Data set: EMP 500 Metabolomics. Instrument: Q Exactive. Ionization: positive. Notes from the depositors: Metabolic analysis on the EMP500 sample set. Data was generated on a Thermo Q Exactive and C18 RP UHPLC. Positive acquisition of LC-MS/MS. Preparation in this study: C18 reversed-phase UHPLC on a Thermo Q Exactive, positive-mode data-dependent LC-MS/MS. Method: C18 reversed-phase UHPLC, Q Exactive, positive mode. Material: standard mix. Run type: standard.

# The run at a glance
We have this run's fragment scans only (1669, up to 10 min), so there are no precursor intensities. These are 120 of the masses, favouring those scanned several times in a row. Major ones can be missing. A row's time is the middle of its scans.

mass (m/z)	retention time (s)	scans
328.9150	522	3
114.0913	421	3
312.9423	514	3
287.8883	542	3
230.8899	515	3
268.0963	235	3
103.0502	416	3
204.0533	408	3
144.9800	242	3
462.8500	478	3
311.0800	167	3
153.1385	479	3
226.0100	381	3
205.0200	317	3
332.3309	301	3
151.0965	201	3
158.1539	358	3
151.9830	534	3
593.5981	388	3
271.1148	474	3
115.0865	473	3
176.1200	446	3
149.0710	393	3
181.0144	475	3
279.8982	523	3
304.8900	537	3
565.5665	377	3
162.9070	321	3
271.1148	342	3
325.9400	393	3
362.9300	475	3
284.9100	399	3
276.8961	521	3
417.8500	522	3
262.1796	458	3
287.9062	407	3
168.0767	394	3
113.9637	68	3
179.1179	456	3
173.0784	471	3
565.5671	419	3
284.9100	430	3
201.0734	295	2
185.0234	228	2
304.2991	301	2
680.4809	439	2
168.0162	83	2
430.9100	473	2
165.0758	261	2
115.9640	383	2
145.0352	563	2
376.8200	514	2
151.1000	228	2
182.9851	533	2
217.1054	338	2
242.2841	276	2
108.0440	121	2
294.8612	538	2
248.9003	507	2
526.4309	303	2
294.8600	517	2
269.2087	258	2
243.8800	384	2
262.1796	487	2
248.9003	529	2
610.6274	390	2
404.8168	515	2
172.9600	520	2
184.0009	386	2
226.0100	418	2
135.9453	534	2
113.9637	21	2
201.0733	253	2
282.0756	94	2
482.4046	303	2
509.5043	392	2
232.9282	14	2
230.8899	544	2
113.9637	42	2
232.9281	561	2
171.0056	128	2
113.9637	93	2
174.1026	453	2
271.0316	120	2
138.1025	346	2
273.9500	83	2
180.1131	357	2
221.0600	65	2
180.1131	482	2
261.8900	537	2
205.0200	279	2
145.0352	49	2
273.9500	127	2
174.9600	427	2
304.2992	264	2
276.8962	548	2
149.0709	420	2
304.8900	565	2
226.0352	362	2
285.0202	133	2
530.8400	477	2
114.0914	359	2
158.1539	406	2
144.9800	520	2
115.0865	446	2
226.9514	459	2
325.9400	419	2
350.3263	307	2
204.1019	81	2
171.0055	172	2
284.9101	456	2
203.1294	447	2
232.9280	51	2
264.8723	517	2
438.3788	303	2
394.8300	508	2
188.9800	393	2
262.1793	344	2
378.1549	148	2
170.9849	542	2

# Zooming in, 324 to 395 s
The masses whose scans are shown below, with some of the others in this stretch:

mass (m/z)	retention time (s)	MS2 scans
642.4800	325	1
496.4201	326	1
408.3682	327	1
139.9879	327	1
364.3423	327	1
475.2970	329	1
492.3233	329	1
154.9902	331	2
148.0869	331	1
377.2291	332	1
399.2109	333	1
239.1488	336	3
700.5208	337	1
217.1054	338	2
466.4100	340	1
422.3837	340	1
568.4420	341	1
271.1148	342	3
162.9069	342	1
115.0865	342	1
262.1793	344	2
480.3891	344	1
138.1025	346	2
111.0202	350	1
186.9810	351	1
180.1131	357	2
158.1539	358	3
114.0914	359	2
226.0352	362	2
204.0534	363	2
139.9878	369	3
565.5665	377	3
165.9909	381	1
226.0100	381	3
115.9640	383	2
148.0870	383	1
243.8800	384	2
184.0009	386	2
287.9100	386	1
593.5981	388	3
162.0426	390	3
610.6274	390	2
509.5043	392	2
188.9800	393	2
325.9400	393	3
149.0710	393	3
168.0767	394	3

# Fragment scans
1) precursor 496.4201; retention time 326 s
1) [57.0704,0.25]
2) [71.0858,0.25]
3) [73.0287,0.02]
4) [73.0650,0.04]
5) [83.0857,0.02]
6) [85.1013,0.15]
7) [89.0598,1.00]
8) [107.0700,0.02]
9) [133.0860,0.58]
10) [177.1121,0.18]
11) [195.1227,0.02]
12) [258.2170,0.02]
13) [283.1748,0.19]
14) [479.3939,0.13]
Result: Tentatively 3,6,9,12,15,18-Hexaoxadotriacontan-1-ol, CCCCCCCCCCCCCCOCCOCCOCCOCCOCCOCCO or a related isomer (C26H54O7, [M+NH4]+).
Fragment ions: 57.0704 = C4H9+; 71.0858 = C5H11+; 73.0650 = C4H9O+; 85.1013 = C6H13+; 283.1748 = C12H27O7+; 479.3939 = C26H55O7+ loss of NH3

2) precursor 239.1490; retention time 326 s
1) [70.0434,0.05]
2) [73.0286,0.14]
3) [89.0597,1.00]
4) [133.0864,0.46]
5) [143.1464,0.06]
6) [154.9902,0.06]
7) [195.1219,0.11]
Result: [M+H]+ of C10H22O6, probably pentaethylene glycol, OCCOCCOCCOCCOCCO.
Ranked candidates for C10H22O6 [M+H]+: pentaethylene glycol, OCCOCCOCCOCCOCCO, p=0.86; other, p=0.14
Fragment ions: 73.0286 = C3H5O2+; 89.0597 = C4H9O2+; 133.0864 = C6H13O3+; 195.1219 = C8H19O5+ loss of C2H4O

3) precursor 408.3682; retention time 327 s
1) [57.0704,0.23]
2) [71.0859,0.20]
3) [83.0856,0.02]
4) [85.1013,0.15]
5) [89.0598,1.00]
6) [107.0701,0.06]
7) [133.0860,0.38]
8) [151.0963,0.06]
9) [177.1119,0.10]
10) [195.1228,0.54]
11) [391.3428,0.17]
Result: Tentatively 2-[2-[2-(2-tetradecoxyethoxy)ethoxy]ethoxy]ethanol, CCCCCCCCCCCCCCOCCOCCOCCOCCO or a related isomer (C22H46O5, [M+NH4]+).
Fragment ions: 57.0704 = C4H9+; 71.0859 = C5H11+; 85.1013 = C6H13+; 107.0701 = C4H11O3+; 151.0963 = C6H15O4+; 195.1228 = C8H19O5+; 391.3428 = C22H47O5+ loss of NH3

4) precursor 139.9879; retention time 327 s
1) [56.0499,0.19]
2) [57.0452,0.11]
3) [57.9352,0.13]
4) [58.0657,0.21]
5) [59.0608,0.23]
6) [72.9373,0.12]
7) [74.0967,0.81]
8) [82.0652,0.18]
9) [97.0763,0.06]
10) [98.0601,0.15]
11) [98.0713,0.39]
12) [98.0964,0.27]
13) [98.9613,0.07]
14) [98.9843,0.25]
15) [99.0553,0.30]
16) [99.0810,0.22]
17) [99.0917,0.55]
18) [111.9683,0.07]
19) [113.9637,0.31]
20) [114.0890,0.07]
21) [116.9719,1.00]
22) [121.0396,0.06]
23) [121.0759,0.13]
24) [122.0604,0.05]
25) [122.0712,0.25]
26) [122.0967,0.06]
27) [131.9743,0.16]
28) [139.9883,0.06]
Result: Reads as inorganic or metal-containing ion. A better scan would help confirm this.

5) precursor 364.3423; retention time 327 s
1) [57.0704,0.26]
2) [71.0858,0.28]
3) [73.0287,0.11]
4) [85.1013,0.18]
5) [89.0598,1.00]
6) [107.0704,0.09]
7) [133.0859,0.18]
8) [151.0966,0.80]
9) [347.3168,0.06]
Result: Likely 2-[2-(2-tetradecoxyethoxy)ethoxy]ethanol, CCCCCCCCCCCCCCOCCOCCOCCO or a close isomer (C20H42O4, [M+NH4]+).
Fragment ions: 57.0704 = C4H9+; 71.0858 = C5H11+; 73.0287 = C3H5O2+; 85.1013 = C6H13+; 107.0704 = C4H11O3+; 151.0966 = C6H15O4+; 347.3168 = C20H43O4+ loss of NH3

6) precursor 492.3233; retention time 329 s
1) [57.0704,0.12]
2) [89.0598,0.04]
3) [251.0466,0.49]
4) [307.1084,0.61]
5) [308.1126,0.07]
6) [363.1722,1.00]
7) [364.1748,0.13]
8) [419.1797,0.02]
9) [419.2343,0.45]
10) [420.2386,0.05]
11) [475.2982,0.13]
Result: Tentatively bis(2,4-ditert-butylphenyl) hydrogen phosphate, CC(C)(C)c1ccc(OP(=O)(O)Oc2ccc(C(C)(C)C)cc2C(C)(C)C)c(C(C)(C)C)c1 (C28H43O4P, [M+NH4]+). Class: Organic phosphoric acids and derivatives.
Ranked candidates for C28H43O4P [M+NH4]+: bis(2,4-ditert-butylphenyl) hydrogen phosphate, CC(C)(C)c1ccc(OP(=O)(O)Oc2ccc(C(C)(C)C)cc2C(C)(C)C)c(C(C)(C)C)c1, p=0.64; bis(2,6-ditert-butylphenyl) hydrogen phosphate, CC(C)(C)c1cccc(C(C)(C)C)c1OP(=O)(O)Oc1c(C(C)(C)C)cccc1C(C)(C)C, p=0.04; bis(3,5-ditert-butylphenyl) hydrogen phosphate, CC(C)(C)c1cc(OP(=O)(O)Oc2cc(C(C)(C)C)cc(C(C)(C)C)c2)cc(C(C)(C)C)c1, p=0.03; other, p=0.29
Fragment ions: 57.0704 = C4H9+; 251.0466 = C12H12O4P+; 307.1084 = C16H20O4P+; 363.1722 = C20H28O4P+; 419.2343 = C24H36O4P+ loss of C4H11N; 475.2982 = C28H44O4P+ loss of NH3

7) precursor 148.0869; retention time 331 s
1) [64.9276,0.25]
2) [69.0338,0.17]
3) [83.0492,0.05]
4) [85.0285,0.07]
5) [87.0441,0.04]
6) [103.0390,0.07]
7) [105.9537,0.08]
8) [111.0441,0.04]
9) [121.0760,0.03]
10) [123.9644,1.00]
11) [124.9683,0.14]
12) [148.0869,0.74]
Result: Tentative composition C8H10N3+. A better scan would help confirm this. Some main peaks are unassigned, so the spectrum may be mixed.

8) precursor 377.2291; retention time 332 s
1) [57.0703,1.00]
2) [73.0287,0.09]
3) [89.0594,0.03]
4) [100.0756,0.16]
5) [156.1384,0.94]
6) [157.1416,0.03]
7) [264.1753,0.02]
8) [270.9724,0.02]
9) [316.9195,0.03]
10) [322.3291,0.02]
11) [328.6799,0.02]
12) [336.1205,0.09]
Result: Ranked ion formulas (unconfirmed): C17H33N2O7+, score 0.18. By mass alone: 73.0287 C3H5O2+, 57.0703 C4H9+.

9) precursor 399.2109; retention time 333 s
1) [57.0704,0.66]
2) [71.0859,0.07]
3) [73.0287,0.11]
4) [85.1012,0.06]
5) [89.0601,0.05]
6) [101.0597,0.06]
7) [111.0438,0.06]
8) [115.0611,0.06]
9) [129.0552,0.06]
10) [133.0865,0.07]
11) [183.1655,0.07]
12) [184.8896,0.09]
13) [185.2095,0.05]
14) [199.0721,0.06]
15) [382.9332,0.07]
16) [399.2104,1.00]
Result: By mass alone: 133.0865 C6H13O3+, 129.0552 C6H9O3+, 89.0601 C4H9O2+, 85.1012 C6H13+, 73.0287 C3H5O2+, 71.0859 C5H11+, 57.0704 C4H9+.

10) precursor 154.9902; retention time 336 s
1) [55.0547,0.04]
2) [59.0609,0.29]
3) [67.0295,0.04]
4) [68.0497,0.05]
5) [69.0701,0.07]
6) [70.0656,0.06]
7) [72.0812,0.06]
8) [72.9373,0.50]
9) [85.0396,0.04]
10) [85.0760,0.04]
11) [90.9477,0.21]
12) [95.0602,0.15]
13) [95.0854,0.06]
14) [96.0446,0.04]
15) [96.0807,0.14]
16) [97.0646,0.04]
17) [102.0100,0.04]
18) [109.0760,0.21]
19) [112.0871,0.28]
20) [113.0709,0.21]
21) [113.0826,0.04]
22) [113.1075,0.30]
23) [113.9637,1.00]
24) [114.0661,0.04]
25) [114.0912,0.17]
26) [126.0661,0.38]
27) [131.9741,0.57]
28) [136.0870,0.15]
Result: Probably not a sample metabolite as such: iron adduct ion, FeC4H7N2O+.

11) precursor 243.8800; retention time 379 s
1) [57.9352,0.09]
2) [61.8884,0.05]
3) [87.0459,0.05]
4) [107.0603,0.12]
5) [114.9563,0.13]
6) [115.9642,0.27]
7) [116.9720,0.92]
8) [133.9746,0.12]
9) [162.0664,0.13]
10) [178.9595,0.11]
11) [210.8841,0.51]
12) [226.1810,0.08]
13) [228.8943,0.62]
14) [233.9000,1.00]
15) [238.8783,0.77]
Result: Reads as inorganic or metal-containing ion.

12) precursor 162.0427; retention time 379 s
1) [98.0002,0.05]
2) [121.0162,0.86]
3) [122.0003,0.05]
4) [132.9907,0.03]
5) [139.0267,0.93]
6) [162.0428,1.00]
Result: Probably not a sample metabolite as such: calcium adduct ion, CaC2H10N4O2+.

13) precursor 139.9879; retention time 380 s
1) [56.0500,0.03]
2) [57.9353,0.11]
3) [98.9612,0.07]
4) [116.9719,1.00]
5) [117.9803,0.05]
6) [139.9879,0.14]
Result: Reads as inorganic or metal-containing ion.

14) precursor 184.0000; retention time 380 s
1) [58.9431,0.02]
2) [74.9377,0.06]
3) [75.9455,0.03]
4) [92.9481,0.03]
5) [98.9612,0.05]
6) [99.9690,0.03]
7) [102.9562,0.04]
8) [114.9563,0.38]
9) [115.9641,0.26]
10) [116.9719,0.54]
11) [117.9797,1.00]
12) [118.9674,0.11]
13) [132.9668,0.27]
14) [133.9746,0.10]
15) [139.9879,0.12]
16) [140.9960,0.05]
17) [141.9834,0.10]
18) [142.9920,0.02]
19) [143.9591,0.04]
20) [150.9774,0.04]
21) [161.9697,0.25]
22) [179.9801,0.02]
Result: Reads as inorganic or metal-containing ion.

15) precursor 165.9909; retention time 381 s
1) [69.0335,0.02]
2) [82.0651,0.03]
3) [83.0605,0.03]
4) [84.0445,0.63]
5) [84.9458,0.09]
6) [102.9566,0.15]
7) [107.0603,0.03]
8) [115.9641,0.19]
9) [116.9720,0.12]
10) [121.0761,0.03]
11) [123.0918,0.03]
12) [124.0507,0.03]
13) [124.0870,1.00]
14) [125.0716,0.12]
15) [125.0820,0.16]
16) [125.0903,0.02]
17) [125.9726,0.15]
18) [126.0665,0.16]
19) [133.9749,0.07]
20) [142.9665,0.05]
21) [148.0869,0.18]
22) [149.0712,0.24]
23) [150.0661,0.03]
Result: No confident match or formula.

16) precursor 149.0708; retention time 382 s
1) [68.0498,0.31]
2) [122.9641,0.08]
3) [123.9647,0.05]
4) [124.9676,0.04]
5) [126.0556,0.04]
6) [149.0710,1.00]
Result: Ion C8H9N2O+, likely [M+H]+ of C8H8N2O; structure open.
Ranked candidates for C8H8N2O [M+H]+: 1-pyrrol-1-ylprop-2-enyl cyanate, C=CC(OC#N)n1cccc1, p=0.04; 4-oxo-4-(1H-pyrrol-3-yl)butanenitrile, N#CCCC(=O)c1cc[nH]c1, p=0.04; 5-methoxybenzimidazole, COc1ccc2nc[nH]c2c1, p=0.04; N-prop-2-ynyl-1H-pyrrole-2-carboxamide, C#CCNC(=O)c1ccc[nH]1, p=0.03; other, p=0.85
Fragment ions: 68.0498 = C4H6N+ loss of C4H3NO; 149.0710 = precursor

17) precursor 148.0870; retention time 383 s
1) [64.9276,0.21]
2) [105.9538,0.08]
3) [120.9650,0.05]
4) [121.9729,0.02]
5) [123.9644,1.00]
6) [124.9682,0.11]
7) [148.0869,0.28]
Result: Tentative composition C8H10N3+. A better scan would help confirm this. Some main peaks are unassigned, so the spectrum may be mixed.

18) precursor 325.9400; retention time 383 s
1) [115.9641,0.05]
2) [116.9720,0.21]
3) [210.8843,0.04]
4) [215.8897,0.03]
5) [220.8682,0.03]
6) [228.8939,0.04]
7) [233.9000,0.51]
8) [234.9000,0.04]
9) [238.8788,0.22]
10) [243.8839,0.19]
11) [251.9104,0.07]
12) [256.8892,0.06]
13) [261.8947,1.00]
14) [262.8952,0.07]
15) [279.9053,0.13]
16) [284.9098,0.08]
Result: Reads as inorganic or metal-containing ion.

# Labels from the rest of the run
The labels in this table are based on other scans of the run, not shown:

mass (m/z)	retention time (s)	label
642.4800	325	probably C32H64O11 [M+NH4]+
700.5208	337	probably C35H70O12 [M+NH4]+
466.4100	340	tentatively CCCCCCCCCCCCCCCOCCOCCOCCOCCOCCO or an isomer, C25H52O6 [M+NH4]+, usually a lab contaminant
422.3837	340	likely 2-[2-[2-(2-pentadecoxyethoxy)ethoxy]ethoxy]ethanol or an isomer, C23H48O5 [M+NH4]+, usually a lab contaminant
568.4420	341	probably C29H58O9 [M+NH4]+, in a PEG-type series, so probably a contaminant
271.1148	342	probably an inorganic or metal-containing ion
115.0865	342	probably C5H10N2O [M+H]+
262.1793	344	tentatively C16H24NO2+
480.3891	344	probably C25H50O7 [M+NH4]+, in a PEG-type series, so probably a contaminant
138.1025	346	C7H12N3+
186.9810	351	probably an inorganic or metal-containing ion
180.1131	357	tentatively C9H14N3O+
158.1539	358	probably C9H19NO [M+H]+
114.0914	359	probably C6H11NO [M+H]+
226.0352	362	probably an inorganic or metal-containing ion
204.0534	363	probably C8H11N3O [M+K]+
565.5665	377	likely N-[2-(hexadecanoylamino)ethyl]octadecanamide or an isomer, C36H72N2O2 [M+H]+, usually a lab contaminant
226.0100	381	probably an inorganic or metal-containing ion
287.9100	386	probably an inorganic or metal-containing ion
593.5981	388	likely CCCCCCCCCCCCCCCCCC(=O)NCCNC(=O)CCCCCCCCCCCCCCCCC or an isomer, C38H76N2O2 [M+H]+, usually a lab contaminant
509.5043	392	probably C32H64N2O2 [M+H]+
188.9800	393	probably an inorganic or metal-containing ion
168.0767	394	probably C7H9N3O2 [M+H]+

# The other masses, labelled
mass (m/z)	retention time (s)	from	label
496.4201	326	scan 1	tentatively 3,6,9,12,15,18-Hexaoxadotriacontan-1-ol or an isomer, C26H54O7 [M+NH4]+, usually a lab contaminant
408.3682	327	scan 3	tentatively 2-[2-[2-(2-tetradecoxyethoxy)ethoxy]ethoxy]ethanol or an isomer, C22H46O5 [M+NH4]+, usually a lab contaminant
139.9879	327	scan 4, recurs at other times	probably an inorganic or metal-containing ion (perhaps background, or a peak's tail)
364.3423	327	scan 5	likely 2-[2-(2-tetradecoxyethoxy)ethoxy]ethanol or an isomer, C20H42O4 [M+NH4]+, usually a lab contaminant
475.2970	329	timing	probably [M+H]+ of the molecule that gives 492.3233 (C28H43O4P), usually a lab contaminant
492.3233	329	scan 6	tentatively bis(2,4-ditert-butylphenyl) hydrogen phosphate, C28H43O4P [M+NH4]+, usually a lab contaminant
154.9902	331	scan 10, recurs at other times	probably an iron adduct ion (perhaps background, or a peak's tail)
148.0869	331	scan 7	tentatively C8H10N3+ (the spectrum may be mixed)
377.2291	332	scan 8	not assigned
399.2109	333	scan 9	not assigned
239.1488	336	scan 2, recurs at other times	likely pentaethylene glycol, C10H22O6 [M+H]+, usually a lab contaminant (perhaps background, or a peak's tail)
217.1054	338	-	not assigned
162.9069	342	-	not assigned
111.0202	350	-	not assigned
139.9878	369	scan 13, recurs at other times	probably an inorganic or metal-containing ion (perhaps background, or a peak's tail)
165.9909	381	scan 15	not assigned
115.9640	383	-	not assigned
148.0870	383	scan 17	tentatively C8H10N3+ (the spectrum may be mixed)
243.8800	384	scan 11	probably an inorganic or metal-containing ion
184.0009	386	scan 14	probably an inorganic or metal-containing ion
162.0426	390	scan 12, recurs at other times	probably a calcium adduct ion (perhaps background, or a peak's tail)
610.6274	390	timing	probably [M+NH4]+ of the molecule that gives 593.5981 (C38H76N2O2), usually a lab contaminant
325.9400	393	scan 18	probably an inorganic or metal-containing ion
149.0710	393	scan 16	probably C8H8N2O [M+H]+

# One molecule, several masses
- At 329 s, 2 masses probably come from one molecule, tentatively bis(2,4-ditert-butylphenyl) hydrogen phosphate (C28H43O4P), usually a lab contaminant: 492.3233 [M+NH4]+ and 475.2970 [M+H]+.
- At 388 s, 2 masses probably come from one molecule, likely CCCCCCCCCCCCCCCCCC(=O)NCCNC(=O)CCCCCCCCCCCCCCCCC or an isomer (C38H76N2O2), usually a lab contaminant: 593.5981 [M+H]+ and 610.6274 [M+NH4]+.